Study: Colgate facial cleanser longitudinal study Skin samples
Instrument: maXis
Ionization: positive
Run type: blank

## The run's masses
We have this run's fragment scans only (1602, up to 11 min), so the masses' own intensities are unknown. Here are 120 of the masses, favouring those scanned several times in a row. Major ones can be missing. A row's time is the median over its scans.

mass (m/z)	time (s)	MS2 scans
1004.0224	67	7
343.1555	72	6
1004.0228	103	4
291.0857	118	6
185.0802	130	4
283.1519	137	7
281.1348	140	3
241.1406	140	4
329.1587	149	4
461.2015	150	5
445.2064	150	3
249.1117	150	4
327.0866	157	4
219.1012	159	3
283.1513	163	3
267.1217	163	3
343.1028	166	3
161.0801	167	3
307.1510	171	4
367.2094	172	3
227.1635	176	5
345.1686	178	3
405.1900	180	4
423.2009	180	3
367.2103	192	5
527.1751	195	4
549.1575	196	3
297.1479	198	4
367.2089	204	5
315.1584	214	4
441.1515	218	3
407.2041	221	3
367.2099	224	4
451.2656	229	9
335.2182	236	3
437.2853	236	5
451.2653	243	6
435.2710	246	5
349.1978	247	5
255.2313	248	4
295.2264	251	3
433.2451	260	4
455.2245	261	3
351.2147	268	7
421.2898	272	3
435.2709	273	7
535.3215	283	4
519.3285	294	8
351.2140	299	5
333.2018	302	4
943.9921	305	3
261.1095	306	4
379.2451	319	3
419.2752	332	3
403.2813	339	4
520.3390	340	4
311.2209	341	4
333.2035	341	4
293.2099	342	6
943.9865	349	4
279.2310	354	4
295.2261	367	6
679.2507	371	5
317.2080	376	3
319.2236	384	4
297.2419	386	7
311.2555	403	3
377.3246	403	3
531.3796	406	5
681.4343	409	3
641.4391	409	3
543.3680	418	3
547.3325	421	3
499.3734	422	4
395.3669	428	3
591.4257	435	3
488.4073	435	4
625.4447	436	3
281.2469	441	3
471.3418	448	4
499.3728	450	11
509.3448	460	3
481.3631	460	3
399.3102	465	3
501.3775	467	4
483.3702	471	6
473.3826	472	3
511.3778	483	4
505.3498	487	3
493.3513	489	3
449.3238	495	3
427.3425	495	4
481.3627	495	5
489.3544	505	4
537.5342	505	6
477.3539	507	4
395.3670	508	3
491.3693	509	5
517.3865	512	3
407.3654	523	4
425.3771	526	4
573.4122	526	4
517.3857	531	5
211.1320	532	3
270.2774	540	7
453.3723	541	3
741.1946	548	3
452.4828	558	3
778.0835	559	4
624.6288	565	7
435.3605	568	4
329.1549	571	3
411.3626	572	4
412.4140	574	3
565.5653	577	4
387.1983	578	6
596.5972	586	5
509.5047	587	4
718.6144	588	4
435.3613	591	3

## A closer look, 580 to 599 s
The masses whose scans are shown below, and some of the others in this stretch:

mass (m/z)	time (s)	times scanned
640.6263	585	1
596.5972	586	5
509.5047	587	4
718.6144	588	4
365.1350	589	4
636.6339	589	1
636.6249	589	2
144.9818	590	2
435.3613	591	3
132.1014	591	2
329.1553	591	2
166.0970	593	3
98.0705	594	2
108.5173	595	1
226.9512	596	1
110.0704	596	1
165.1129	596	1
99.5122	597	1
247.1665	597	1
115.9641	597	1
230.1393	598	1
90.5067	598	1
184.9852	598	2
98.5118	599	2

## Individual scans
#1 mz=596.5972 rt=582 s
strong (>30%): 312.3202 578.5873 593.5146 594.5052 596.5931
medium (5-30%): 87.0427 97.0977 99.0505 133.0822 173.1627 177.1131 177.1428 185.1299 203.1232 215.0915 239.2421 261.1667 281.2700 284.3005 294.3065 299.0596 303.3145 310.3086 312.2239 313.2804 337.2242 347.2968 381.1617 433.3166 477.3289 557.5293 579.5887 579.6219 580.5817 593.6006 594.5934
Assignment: Ion formula probably C38H78NO3+. Much of the strong signal is not assigned to this ion.

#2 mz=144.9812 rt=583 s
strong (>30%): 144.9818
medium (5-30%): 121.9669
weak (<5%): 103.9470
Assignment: Ion formula probably C2H7ClO3P+. This scan alone may not settle the call.

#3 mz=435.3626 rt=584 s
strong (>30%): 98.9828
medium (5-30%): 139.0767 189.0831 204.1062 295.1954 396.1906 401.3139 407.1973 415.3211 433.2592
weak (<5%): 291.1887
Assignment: Ion formula probably C24H52O4P+. This scan alone may not settle the call.

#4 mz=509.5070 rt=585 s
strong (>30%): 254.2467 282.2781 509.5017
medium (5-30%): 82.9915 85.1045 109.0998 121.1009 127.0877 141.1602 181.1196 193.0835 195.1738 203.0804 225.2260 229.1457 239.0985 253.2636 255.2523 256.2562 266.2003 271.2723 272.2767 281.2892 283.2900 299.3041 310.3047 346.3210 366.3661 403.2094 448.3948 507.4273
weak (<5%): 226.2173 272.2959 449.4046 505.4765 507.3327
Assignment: Ion formula probably C32H65N2O2+. This scan alone may not settle the call. (p = 0.75).
Fragment ions:
- 509.5017: C32H65N2O2+ precursor
- 299.3041: C18H39N2O+
- 282.2781: C18H36NO+
- 272.2959: C17H38NO+
- 271.2723: C16H35N2O+
- 254.2467: C16H32NO+
- 253.2636: C16H33N2+
- 226.2173: C14H28NO+
- 195.1738: C13H23O+
- 127.0877: C6H11N2O+
- 121.1009: C9H13+
- 109.0998: C8H13+

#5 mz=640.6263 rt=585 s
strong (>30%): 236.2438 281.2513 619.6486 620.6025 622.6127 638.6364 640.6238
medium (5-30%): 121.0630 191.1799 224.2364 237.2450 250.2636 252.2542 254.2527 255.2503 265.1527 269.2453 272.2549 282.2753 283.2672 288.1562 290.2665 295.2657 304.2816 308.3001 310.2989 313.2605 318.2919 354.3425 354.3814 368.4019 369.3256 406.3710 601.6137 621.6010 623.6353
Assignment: Ion formula probably C40H82NO4+.

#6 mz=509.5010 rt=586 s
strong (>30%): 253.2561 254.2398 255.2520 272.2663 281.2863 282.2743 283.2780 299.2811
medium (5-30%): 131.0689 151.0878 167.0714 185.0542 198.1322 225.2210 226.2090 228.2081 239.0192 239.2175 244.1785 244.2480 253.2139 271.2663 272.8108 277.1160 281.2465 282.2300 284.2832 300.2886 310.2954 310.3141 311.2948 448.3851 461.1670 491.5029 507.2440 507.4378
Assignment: Ion formula probably C32H65N2O2+. This scan alone may not settle the call. Much of the strong signal is not assigned to this ion.

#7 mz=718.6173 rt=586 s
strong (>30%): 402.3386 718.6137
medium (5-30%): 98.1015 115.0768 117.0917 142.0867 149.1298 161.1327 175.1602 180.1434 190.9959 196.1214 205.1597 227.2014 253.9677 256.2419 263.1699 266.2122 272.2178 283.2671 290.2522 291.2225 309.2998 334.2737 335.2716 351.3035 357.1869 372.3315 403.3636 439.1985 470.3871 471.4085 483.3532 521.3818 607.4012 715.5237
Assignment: Small ions: 161.1327 C12H17+, 142.0867 C7H12NO2+, 117.0917 C6H13O2+. No confident formula. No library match.

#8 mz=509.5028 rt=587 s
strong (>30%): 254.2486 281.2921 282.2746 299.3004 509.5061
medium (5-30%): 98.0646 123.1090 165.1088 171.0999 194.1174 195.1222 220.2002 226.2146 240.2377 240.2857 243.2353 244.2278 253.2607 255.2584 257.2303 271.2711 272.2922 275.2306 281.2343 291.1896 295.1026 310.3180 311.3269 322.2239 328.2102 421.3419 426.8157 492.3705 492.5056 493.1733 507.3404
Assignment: Ion formula probably C32H65N2O2+. This scan alone may not settle the call. Much of the strong signal is not assigned to this ion.

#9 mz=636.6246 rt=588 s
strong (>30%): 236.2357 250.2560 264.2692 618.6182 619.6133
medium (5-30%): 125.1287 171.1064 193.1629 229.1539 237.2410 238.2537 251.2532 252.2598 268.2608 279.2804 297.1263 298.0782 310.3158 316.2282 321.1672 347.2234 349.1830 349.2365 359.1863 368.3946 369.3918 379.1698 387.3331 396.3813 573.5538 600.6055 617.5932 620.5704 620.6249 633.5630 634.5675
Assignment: Ion formula probably C41H82NO3+.

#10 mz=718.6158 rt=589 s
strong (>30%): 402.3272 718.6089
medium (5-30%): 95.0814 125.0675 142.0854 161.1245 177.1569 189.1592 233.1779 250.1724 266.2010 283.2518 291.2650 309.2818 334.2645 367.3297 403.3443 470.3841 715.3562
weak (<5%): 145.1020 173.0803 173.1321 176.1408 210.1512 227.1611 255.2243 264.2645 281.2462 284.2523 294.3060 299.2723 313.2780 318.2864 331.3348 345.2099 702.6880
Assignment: Small ions: 173.1321 C13H17+, 145.1020 C11H13+. No confident formula. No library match.

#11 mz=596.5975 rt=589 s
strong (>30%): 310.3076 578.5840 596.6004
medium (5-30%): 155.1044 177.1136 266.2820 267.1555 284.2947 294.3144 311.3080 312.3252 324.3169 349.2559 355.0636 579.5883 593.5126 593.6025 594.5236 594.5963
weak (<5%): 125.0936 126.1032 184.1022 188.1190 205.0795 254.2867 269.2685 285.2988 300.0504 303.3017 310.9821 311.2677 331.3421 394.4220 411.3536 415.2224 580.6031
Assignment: Probably Cer 38:0;O2, C38H77NO3, as [M+H]+. (p = 0.75).
Fragment ions:
- 578.5840: C38H76NO2+ (loss of H2O)
- 312.3252: C20H42NO+
- 310.3076: C20H40NO+
- 303.3017: C22H39+
- 294.3144: C20H40N+
- 284.2947: C18H38NO+
- 266.2820: C18H36N+

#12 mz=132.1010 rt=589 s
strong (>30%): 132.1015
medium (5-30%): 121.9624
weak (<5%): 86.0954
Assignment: Ion C6H14NO2+, likely [M+H]+ of C6H13NO2; structure open.

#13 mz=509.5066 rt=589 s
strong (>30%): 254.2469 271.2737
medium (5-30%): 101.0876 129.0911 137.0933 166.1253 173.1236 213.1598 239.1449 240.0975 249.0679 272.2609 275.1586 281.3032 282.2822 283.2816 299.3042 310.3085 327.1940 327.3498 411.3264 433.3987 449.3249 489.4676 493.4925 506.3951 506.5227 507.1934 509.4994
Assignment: Ion formula probably C32H65N2O2+. This scan alone may not settle the call. (p = 0.73).
Fragment ions:
- 509.4994: C32H65N2O2+ precursor
- 310.3085: C20H40NO+
- 299.3042: C18H39N2O+
- 271.2737: C16H35N2O+
- 254.2469: C16H32NO+
- 213.1598: C11H21N2O2+
- 129.0911: C7H13O2+

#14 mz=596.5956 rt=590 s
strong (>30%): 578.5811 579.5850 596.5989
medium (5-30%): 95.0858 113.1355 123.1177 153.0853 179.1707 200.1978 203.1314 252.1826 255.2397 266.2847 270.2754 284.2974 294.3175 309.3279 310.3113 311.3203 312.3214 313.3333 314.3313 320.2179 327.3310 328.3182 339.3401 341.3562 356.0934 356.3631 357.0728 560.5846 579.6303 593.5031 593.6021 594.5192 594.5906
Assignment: Ion formula probably C38H78NO3+.

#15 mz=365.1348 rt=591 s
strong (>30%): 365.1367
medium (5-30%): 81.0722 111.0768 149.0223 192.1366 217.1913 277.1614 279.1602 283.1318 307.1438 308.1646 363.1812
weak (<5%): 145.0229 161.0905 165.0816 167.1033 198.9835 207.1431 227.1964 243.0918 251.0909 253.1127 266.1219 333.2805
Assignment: Ion formula probably C20H22NaO5+. This ion alone may not settle the call.

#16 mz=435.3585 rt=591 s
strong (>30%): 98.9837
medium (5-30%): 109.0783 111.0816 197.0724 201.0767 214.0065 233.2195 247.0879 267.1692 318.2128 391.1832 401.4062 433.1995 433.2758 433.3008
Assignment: Ion C24H52O4P+, likely [M+H]+ of C24H51O4P; structure open. (p = 0.79). Likely class: Organic phosphoric acids and derivatives.
Candidates for C24H51O4P [M+H]+, with the chance of each:
- Tris(2-ethylhexyl)phosphate, CCCCC(CC)COP(=O)(OCC(CC)CCCC)OCC(CC)CCCC, p=0.43
- didodecyl hydrogen phosphate, CCCCCCCCCCCCOP(=O)(O)OCCCCCCCCCCCC, p=0.05
- trioctyl phosphate, CCCCCCCCOP(=O)(OCCCCCCCC)OCCCCCCCC, p=0.04
- other, p=0.48
Fragment ions:
- 98.9837: H4O4P+

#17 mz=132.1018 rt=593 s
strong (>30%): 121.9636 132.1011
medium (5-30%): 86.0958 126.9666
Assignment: Ion C6H14NO2+, likely [M+H]+ of C6H13NO2; structure open.

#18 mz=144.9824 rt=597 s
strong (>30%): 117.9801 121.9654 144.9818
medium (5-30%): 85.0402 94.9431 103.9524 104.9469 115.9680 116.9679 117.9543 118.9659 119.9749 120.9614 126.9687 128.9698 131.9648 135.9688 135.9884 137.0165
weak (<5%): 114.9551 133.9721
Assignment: Likely inorganic or metal-containing ion. (p = 0.80)

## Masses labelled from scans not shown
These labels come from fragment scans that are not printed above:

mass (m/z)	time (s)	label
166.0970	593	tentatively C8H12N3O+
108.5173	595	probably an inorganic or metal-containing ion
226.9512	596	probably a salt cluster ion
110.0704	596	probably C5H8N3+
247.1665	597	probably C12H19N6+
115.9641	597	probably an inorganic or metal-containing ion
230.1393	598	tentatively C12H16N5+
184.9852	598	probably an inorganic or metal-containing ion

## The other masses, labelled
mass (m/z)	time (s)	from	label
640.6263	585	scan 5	tentatively C40H82NO4+
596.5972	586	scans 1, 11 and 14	likely Cer 38:0;O2, C38H77NO3 [M+H]+
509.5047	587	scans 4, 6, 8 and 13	tentatively C32H65N2O2+
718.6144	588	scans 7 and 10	unlabelled
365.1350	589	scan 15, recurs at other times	tentatively C20H22NaO5+ (perhaps background, or a peak's tail)
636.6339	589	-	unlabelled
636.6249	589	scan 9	tentatively C41H82NO3+
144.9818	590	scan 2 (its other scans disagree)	tentatively C2H7ClO3P+
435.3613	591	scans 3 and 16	probably C24H51O4P [M+H]+
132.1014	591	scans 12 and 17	probably C6H13NO2 [M+H]+
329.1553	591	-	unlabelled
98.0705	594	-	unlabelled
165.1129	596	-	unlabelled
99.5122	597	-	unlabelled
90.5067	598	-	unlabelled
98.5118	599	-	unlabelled